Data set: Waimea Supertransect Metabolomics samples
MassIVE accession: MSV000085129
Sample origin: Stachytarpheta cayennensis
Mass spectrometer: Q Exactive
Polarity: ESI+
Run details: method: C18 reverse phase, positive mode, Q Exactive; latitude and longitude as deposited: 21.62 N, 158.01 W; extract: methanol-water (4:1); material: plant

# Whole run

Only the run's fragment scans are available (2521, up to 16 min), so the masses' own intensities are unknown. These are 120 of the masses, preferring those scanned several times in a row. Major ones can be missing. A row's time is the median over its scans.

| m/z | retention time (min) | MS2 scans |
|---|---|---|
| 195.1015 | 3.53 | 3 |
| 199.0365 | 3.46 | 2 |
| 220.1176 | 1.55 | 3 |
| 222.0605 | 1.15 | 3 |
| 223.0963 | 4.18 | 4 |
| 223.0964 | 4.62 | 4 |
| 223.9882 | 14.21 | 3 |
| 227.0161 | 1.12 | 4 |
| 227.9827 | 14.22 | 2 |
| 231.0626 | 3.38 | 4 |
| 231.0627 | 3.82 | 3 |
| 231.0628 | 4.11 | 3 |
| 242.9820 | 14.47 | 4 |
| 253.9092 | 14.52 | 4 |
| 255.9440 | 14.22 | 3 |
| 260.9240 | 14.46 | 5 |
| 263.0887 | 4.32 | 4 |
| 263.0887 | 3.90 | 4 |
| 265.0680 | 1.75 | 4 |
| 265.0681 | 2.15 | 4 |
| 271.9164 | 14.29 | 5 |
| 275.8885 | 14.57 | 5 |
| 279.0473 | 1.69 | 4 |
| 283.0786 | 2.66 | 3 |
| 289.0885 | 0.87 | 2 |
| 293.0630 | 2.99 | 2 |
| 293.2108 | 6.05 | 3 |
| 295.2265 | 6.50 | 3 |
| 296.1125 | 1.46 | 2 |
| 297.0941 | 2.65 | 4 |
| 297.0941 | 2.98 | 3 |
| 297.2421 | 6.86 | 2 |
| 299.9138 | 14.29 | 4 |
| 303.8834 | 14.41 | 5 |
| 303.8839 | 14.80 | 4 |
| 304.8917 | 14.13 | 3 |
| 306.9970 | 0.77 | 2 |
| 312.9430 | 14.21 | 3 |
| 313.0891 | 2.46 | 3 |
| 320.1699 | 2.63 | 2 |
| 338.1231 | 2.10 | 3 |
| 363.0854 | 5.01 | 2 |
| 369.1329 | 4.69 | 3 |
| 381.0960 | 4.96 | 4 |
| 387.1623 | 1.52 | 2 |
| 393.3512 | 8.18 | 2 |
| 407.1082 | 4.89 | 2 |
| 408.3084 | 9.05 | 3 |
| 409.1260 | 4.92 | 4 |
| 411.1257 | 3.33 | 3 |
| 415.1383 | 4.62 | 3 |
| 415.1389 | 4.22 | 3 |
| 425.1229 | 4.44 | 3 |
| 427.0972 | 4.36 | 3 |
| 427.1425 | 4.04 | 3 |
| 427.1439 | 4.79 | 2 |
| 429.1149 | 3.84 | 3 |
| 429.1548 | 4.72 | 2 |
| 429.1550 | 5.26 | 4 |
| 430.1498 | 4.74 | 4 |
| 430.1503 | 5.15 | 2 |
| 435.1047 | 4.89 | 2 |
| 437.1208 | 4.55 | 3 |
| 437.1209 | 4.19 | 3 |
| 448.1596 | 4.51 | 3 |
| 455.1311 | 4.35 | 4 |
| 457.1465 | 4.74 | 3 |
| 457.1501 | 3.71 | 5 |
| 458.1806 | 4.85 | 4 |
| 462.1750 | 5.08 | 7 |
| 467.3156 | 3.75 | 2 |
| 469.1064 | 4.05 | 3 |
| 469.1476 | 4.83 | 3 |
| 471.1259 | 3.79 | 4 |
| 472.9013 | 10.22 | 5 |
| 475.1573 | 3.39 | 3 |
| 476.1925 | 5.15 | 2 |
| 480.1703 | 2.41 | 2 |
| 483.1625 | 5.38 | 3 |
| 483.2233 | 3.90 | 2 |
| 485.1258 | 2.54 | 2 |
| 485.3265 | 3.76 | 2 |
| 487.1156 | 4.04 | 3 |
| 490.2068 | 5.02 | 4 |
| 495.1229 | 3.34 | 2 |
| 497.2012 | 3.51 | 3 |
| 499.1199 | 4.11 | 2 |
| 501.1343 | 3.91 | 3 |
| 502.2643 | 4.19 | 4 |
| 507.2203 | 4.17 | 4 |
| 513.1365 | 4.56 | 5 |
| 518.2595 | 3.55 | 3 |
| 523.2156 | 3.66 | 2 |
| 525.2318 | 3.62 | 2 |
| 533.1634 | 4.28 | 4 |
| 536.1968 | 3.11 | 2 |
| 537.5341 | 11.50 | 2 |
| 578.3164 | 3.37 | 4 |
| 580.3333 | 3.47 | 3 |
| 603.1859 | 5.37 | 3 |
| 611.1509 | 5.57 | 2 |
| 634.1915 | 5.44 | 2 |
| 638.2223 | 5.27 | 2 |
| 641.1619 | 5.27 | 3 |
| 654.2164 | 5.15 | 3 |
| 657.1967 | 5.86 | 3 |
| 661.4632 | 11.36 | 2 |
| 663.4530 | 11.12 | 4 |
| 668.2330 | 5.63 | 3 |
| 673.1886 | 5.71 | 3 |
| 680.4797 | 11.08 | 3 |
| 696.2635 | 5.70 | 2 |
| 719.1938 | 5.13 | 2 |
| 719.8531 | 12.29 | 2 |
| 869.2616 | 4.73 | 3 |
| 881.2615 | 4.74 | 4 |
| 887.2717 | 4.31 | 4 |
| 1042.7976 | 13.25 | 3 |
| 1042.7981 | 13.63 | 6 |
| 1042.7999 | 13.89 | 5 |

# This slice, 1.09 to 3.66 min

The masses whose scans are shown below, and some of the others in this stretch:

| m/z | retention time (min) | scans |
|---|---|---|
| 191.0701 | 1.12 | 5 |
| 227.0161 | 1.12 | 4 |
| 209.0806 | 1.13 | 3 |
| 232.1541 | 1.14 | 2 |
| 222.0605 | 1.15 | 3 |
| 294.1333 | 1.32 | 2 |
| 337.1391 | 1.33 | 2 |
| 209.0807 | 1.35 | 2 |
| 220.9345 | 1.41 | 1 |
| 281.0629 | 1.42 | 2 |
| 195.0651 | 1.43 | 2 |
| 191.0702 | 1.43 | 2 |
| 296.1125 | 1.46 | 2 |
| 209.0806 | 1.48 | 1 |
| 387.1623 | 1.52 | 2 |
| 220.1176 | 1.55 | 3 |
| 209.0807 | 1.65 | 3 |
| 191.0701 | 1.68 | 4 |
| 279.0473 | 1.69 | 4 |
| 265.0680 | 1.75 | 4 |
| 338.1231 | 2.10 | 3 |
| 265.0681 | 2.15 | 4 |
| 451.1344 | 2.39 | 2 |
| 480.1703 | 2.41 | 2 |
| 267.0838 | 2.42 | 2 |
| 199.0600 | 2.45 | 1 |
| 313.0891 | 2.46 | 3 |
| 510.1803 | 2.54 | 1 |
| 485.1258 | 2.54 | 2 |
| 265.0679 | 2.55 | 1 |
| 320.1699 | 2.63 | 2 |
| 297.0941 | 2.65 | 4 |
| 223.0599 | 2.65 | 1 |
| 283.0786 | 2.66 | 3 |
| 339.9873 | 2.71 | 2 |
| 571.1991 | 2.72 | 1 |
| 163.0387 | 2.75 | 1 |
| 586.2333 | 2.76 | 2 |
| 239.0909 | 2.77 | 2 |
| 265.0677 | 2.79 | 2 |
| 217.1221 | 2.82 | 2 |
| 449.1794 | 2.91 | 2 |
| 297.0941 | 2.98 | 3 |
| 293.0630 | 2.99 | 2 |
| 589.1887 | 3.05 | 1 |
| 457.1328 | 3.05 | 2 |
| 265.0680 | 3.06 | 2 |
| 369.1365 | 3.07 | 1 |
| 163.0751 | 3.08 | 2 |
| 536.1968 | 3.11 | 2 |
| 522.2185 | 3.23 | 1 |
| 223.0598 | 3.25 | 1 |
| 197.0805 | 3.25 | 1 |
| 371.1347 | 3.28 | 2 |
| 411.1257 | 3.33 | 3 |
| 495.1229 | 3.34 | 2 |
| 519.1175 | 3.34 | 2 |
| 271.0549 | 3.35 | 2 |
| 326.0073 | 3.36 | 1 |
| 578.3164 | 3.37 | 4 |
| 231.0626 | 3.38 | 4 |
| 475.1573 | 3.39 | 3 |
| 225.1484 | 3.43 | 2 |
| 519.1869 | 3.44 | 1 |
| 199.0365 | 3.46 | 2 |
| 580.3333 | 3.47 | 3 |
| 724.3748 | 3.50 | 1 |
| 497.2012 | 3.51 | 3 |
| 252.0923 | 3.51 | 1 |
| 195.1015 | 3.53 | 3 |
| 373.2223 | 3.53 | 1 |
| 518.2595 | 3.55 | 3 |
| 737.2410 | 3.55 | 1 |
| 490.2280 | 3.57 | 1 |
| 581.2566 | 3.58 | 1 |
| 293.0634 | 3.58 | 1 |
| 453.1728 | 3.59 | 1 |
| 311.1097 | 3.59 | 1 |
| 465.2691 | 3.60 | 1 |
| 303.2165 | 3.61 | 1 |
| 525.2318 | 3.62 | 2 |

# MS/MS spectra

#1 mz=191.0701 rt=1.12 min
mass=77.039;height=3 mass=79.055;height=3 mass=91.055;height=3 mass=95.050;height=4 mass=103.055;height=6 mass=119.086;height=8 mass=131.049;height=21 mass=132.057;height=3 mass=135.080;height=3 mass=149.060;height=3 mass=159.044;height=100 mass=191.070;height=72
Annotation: Assigned product ions: 159.044 C10H7O2+, 131.049 C9H7O+. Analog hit: Sinapyl alcohol | COc1cc(C=CCO)cc(OC)c1O | [M+H-H2O]+ | delta -2.0157 | -H2. Ion formula C11H11O3+. The formula is firmer than the structure.

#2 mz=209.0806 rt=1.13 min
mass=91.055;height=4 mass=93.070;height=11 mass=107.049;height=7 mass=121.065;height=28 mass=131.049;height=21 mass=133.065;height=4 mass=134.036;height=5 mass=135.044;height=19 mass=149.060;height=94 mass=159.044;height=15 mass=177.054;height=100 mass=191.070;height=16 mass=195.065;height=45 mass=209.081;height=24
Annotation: Assigned product ions: 195.065 C10H11O4+, 177.054 C10H9O3+, 149.060 C9H9O2+. The ion is C11H13O4+. Estimated probability 1.00.

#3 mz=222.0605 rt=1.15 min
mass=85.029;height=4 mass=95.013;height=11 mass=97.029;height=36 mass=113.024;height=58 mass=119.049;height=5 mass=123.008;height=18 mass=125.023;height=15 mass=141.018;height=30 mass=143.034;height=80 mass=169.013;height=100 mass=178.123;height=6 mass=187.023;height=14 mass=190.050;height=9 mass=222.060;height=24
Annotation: Peaks explained: 169.013 C7H5O5+, 143.034 C6H7O4+, 141.018 C6H5O4+, 125.023 C6H5O3+, 113.024 C5H5O3+, 97.029 C5H5O2+. Likely formula C7H8O7 ([M+NH4]+, ion C7H12NO7+). Estimated probability 0.97.

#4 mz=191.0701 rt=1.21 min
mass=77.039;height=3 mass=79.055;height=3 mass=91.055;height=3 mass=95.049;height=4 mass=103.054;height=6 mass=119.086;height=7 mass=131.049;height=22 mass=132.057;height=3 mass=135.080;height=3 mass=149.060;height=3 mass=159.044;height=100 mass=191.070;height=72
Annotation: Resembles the [M+H-H2O]+ spectrum of Sinapyl alcohol (COc1cc(C=CCO)cc(OC)c1O, m/z 193.0859); the precursor differs by -H2. That gives C11H11O3+. The formula is firmer than the structure.

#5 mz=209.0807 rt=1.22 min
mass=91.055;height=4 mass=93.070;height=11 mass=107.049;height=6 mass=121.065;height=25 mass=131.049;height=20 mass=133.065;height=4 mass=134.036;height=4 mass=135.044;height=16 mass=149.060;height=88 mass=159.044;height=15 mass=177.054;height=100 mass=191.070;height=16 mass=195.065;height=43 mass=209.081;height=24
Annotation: Assigned ions: 195.065 C10H11O4+, 177.054 C10H9O3+, 149.060 C9H9O2+. The ion is C11H13O4+. Estimated probability 1.00.

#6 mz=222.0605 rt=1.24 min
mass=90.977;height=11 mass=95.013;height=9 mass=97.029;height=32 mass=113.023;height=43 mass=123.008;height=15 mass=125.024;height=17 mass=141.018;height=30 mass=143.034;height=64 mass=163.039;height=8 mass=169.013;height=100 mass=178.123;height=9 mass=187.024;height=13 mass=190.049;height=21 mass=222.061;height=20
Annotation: Assigned product ions: 169.013 C7H5O5+, 143.034 C6H7O4+, 113.023 C5H5O3+. Likely formula C7H8O7 ([M+NH4]+, ion C7H12NO7+). Estimated probability 0.97.

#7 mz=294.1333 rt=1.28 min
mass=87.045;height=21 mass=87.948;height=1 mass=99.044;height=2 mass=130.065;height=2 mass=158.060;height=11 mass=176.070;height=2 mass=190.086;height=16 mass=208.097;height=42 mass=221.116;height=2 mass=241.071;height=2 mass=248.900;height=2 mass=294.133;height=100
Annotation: Fragments: 208.097 C11H14NO3+, 190.086 C11H12NO2+, 158.060 C10H8NO+, 87.045 C4H7O2+. The ion is C15H20NO5+. Estimated probability 0.98.

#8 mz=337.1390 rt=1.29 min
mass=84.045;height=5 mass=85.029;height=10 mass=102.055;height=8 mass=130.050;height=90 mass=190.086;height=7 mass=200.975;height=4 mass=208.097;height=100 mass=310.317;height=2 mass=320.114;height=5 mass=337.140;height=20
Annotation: Assigned ions: 208.097 C11H14NO3+, 130.050 C5H8NO3+. Tentative composition C16H21N2O6+. Estimated probability 0.81. Likely class: Carboxylic acids and derivatives.

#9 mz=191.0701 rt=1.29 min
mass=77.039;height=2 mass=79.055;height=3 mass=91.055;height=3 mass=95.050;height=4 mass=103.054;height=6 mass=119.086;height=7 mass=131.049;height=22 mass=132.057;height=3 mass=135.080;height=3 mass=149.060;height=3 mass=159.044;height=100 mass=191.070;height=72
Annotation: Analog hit: Sinapyl alcohol | COc1cc(C=CCO)cc(OC)c1O | [M+H-H2O]+ | delta -2.0157 | -H2. That gives C11H11O3+. The link is tentative.

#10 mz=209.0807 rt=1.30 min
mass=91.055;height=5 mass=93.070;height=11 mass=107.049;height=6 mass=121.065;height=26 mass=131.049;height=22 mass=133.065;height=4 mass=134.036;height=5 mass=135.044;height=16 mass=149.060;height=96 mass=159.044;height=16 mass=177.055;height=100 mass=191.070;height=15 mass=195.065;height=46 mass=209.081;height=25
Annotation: The ion is C11H13O4+. Estimated probability 1.00.

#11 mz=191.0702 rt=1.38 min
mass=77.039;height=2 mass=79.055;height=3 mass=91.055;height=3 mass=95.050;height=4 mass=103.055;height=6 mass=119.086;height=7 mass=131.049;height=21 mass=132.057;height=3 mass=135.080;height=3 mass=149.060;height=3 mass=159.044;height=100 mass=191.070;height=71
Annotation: Assigned ions: 159.044 C10H7O2+, 131.049 C9H7O+. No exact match. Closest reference: Sinapyl alcohol, COc1cc(C=CCO)cc(OC)c1O ([M+H-H2O]+ 193.0859), shifted by -2.0157 (-H2). That gives C11H11O3+. The scaffold is a hypothesis.

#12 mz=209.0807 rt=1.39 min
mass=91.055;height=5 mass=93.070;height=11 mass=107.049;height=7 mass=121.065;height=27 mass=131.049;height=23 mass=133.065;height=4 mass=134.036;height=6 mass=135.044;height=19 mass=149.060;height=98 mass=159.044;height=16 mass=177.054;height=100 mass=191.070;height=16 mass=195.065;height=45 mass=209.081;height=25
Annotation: Assigned ions: 177.054 C10H9O3+, 149.060 C9H9O2+. The ion is C11H13O4+. Estimated probability 1.00.

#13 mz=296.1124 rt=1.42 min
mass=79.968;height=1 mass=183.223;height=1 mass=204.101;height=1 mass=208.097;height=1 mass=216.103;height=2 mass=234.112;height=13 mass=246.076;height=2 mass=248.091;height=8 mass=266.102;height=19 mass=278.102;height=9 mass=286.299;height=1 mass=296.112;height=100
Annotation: Likely formula C14H17NO6 ([M+H]+, ion C14H18NO6+). Estimated probability 0.72.

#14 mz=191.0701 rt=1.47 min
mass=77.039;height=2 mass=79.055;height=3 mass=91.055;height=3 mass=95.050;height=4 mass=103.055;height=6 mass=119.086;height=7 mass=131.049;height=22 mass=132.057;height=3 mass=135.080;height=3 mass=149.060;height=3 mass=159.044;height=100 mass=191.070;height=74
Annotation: Assigned product ions: 159.044 C10H7O2+, 131.049 C9H7O+, 119.086 C9H11+. Level 3: related to the [M+H-H2O]+ ion of Sinapyl alcohol, COc1cc(C=CCO)cc(OC)c1O, with -H2 (-2.0157 Da). That gives C11H11O3+. The scaffold is a hypothesis.

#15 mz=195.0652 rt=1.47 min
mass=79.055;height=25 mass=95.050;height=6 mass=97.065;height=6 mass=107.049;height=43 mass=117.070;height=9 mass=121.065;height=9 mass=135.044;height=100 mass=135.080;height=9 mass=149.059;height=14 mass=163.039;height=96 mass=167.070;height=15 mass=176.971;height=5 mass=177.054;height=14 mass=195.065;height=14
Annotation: Fragment formulas: 163.039 C9H7O3+, 135.044 C8H7O2+. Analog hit: Vanylglycol | COc1cc(C(O)CO)ccc1O | [M+H-H2O]+ | delta +27.9949 | +CO. Ion formula C10H11O4+. The scaffold is a hypothesis.

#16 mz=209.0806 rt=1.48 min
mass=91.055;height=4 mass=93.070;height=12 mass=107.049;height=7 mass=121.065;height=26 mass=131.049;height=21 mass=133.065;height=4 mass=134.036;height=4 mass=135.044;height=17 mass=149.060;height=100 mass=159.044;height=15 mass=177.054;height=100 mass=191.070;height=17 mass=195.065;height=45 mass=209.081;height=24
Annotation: Assigned ions: 177.054 C10H9O3+, 149.060 C9H9O2+. The ion is C11H13O4+. Estimated probability 1.00.

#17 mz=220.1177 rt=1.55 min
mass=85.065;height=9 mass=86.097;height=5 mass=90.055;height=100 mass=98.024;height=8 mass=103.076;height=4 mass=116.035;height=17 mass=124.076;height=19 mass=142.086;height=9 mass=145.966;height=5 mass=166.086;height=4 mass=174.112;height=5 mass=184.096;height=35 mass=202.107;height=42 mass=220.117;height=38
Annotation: Assigned ions: 202.107 C9H16NO4+, 90.055 C3H8NO2+. C9H17NO5, seen as [M+H]+. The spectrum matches pantothenic acid, CC(C)(CO)C(O)C(=O)NCCC(=O)O (MSI level 2).

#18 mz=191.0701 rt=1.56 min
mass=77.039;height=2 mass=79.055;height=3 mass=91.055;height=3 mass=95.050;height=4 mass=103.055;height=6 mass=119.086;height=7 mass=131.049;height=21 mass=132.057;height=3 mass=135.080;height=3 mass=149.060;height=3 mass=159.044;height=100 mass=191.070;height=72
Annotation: Assigned ions: 159.044 C10H7O2+, 131.049 C9H7O+, 119.086 C9H11+, 103.055 C8H7+, 95.050 C6H7O+, 79.055 C6H7+. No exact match. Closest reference: Sinapyl alcohol, COc1cc(C=CCO)cc(OC)c1O ([M+H-H2O]+ 193.0859), shifted by -2.0157 (-H2). That gives C11H11O3+. The scaffold is a hypothesis.

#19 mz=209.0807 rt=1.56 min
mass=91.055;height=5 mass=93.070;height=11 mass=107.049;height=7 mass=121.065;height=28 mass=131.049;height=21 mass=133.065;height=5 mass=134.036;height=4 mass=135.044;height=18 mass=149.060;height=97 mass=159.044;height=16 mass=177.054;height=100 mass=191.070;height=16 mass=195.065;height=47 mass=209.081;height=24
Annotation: Fragment formulas: 195.065 C10H11O4+, 177.054 C10H9O3+, 149.060 C9H9O2+. The ion is C11H13O4+. Estimated probability 1.00.

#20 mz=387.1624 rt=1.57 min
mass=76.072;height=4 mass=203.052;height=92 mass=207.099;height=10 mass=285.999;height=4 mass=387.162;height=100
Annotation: Fragments: 207.099 C10H16NaO3+, 203.052 C6H12NaO6+. The ion is C16H28NaO9+. Estimated probability 0.91.

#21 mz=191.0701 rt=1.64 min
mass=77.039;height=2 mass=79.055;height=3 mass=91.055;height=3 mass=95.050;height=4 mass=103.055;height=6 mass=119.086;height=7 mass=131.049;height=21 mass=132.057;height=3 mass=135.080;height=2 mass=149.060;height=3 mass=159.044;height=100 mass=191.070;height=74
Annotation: Peaks explained: 159.044 C10H7O2+, 131.049 C9H7O+. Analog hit: Sinapyl alcohol | COc1cc(C=CCO)cc(OC)c1O | [M+H-H2O]+ | delta -2.0157 | -H2. Ion formula C11H11O3+. The scaffold is a hypothesis.

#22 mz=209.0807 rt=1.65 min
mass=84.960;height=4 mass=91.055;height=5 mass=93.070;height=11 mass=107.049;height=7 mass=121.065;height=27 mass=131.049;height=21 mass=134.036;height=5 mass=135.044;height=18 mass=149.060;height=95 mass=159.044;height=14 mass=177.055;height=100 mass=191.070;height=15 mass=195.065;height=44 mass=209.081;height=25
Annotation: Assigned product ions: 195.065 C10H11O4+, 177.055 C10H9O3+, 149.060 C9H9O2+. The ion is C11H13O4+. Estimated probability 1.00.

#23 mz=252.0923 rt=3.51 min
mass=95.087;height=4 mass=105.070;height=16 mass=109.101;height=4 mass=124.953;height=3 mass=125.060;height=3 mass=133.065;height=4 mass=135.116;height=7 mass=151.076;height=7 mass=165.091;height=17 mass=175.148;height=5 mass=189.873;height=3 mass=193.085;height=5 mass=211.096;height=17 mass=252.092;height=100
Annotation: Tentative composition C11H16NaO5+. The selected precursor is its M+1 isotope peak. Estimated probability 0.55.

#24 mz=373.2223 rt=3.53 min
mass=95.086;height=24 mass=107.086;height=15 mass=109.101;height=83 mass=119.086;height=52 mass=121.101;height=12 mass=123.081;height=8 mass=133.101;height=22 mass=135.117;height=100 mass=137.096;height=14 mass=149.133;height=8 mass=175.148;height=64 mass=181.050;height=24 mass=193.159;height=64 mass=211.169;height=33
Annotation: Assigned ions: 211.169 C13H23O2+, 193.159 C13H21O+, 175.148 C13H19+, 135.117 C10H15+, 119.086 C9H11+, 109.101 C8H13+. Likely formula C19H32O7 ([M+H]+, ion C19H33O7+). Estimated probability 0.96. Likely class: Fatty Acyls.
Possible structures for C19H32O7 [M+H]+ (probability): CC1=CC(=O)CC(C)(C)C1CCC(C)OC1OC(CO)C(O)C(O)C1O, p=0.12 | other, p=0.88

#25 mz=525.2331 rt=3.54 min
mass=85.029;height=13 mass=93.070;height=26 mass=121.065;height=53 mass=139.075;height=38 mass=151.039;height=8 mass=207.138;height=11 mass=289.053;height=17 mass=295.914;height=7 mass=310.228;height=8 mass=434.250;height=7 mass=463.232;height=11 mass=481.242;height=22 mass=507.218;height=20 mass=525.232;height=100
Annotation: Peaks explained: 207.138 C13H19O2+, 151.039 C8H7O3+, 139.075 C8H11O2+, 121.065 C8H9O+, 93.070 C7H9+, 85.029 C4H5O2+. Tentative composition C26H37O11+. Estimated probability 0.52.

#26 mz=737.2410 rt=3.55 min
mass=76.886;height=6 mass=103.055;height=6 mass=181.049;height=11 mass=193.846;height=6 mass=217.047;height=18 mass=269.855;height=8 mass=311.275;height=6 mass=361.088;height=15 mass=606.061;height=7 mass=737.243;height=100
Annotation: Tentative composition C36H42NaO15+. This scan alone may not settle the call.

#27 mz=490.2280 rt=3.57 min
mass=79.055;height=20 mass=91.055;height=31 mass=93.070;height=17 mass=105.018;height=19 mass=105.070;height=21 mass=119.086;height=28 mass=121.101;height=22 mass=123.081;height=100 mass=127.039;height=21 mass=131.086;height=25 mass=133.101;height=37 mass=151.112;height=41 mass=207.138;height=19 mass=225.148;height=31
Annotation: Fragments: 151.112 C10H15O+, 123.081 C8H11O+. Likely formula C22H32O11 ([M+NH4]+, ion C22H36NO11+). Estimated probability 0.99.

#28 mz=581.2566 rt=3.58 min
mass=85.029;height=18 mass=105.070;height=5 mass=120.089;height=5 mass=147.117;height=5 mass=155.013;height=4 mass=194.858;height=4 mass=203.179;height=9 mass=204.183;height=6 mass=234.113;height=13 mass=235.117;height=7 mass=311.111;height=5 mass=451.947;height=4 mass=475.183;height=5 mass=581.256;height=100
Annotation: Assigned product ions: 475.183 C21H31O12+, 203.179 C15H23+, 147.117 C11H15+, 85.029 C4H5O2+. Tentative composition C27H42NaO12+. Estimated probability 0.55.

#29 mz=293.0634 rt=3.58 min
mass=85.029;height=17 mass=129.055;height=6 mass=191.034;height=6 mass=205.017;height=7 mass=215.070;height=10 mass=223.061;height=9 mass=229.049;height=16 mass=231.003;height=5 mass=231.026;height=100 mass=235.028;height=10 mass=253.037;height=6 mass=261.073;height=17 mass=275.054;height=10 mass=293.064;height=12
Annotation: Fragment formulas: 275.054 C12H12NaO6+, 231.026 C10H8NaO5+, 223.061 C11H11O5+, 191.034 C10H7O4+, 129.055 C6H9O3+, 85.029 C4H5O2+. Likely formula C12H14O7 ([M+Na]+, ion C12H14NaO7+). Estimated probability 0.80.

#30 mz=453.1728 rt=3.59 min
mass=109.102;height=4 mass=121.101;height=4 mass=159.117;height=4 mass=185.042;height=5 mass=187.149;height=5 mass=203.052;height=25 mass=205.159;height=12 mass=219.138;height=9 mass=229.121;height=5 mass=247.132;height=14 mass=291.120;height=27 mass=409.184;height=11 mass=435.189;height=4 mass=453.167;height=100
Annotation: Losses from the precursor: CO2 to 409.184, C6H10O5 to 291.120. Small ions: 159.117 C12H15+, 121.101 C9H13+, 109.102 C8H13+.

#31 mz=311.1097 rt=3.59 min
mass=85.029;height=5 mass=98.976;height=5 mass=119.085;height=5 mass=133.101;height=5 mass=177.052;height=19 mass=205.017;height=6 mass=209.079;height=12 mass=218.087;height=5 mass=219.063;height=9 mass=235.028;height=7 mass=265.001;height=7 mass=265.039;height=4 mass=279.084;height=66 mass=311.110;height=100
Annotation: Assigned ions: 279.084 C12H16NaO6+, 219.063 C10H12NaO4+, 209.079 C9H14NaO4+, 177.052 C8H10NaO3+, 119.085 C9H11+, 85.029 C4H5O2+. Likely formula C13H20O7 ([M+Na]+, ion C13H20NaO7+). Estimated probability 0.94.

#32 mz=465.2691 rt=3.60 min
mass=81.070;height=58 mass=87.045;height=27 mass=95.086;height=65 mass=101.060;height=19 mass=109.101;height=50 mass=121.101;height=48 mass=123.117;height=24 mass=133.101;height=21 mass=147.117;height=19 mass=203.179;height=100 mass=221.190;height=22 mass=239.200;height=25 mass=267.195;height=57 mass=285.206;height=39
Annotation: Assigned product ions: 267.195 C16H27O3+, 203.179 C15H23+, 95.086 C7H11+, 81.070 C6H9+. Likely formula C22H40O10 ([M+H]+, ion C22H41O10+). Estimated probability 0.74.

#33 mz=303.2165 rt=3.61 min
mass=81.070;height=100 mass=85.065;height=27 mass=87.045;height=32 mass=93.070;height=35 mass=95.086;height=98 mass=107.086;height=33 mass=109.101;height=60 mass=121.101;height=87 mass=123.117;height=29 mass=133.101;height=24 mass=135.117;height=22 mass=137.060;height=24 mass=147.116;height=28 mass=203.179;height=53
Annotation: Likely formula C16H30O5 ([M+H]+, ion C16H31O5+). Estimated probability 0.86.

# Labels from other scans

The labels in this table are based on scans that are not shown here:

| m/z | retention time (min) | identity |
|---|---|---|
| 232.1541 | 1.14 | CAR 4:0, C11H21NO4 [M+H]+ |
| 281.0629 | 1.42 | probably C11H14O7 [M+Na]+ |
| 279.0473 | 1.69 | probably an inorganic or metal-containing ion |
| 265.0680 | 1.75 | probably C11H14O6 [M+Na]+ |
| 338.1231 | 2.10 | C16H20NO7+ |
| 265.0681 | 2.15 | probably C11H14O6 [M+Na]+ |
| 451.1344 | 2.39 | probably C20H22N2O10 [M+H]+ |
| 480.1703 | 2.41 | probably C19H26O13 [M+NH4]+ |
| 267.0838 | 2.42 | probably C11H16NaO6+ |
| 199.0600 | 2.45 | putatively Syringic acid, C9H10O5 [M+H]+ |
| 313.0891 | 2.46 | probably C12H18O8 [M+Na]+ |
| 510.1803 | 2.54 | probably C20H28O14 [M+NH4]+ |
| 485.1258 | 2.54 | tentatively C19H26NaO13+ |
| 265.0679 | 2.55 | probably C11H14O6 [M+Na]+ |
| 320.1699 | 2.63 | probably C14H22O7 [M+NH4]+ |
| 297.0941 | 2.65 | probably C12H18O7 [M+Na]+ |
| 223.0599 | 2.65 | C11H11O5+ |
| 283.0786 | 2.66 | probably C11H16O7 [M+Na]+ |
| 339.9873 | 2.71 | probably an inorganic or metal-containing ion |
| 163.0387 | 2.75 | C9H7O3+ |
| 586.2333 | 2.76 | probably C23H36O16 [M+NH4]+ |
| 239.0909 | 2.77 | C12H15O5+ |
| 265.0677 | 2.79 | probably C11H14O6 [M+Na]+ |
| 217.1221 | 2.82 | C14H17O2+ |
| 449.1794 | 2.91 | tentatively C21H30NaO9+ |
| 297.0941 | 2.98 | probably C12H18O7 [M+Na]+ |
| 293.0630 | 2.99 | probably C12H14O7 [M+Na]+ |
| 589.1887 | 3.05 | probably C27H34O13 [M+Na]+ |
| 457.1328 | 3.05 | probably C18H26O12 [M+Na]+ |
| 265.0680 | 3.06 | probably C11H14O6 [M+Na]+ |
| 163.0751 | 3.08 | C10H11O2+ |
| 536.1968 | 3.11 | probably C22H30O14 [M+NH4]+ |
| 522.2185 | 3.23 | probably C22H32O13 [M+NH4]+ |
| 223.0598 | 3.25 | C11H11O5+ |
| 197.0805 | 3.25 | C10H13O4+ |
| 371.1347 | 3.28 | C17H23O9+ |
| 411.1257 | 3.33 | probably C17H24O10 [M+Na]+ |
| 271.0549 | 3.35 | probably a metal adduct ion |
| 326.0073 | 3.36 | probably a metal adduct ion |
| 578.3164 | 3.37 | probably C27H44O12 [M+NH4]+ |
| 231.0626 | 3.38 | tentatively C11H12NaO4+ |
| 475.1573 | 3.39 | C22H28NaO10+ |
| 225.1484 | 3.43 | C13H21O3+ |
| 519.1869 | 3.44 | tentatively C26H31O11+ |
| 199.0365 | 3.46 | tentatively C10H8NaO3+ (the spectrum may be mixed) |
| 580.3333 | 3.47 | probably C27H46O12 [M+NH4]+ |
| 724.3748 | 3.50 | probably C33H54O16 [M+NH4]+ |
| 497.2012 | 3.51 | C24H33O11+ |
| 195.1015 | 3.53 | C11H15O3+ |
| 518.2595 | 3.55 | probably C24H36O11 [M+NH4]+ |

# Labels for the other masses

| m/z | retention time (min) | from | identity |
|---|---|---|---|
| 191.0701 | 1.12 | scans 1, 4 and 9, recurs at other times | C11H11O3+ (perhaps background, or a peak's tail) |
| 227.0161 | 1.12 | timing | probably [M+Na]+ of the molecule that gives 222.0605 (C7H8O7) |
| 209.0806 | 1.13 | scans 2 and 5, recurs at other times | C11H13O4+ (perhaps background, or a peak's tail) |
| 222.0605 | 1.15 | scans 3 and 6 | probably C7H8O7 [M+NH4]+ |
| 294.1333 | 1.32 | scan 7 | C15H20NO5+ |
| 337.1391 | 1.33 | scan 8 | tentatively C16H21N2O6+ |
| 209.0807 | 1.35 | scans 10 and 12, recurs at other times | C11H13O4+ (perhaps background, or a peak's tail) |
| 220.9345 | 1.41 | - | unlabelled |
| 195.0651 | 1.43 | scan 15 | C10H11O4+ |
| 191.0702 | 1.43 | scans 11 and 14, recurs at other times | C11H11O3+ (perhaps background, or a peak's tail) |
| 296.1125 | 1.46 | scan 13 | probably C14H17NO6 [M+H]+ |
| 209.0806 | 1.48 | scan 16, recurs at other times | C11H13O4+ (perhaps background, or a peak's tail) |
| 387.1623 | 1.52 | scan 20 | C16H28NaO9+ |
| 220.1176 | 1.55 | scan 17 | putatively pantothenic acid, C9H17NO5 [M+H]+ |
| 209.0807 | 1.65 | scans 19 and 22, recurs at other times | C11H13O4+ (perhaps background, or a peak's tail) |
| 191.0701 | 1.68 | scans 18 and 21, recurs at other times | C11H11O3+ (perhaps background, or a peak's tail) |
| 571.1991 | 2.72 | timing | probably [2M+Na]+ of the molecule that gives 297.0941 (C12H18O7) |
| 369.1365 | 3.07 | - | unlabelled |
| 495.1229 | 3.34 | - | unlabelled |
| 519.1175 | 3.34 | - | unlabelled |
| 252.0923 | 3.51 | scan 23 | perhaps an isotope peak of C11H16NaO5+ |
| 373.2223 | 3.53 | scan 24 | probably C19H32O7 [M+H]+ |
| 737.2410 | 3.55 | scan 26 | tentatively C36H42NaO15+ |
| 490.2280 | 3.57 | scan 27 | probably C22H32O11 [M+NH4]+ |
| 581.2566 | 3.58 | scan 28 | tentatively C27H42NaO12+ |
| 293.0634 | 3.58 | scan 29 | probably C12H14O7 [M+Na]+ |
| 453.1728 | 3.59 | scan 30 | unlabelled |
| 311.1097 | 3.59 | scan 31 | probably C13H20O7 [M+Na]+ |
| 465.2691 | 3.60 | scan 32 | probably C22H40O10 [M+H]+ |
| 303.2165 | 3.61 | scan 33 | probably C16H30O5 [M+H]+ |
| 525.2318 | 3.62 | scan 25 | tentatively C26H37O11+ |

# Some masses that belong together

- At 1.15 min, 2 masses probably come from one molecule, C7H8O7: 222.0605 [M+NH4]+ and 227.0161 [M+Na]+.
- At 2.65 min, 2 masses probably come from one molecule, C12H18O7: 297.0941 [M+Na]+ and 571.1991 [2M+Na]+.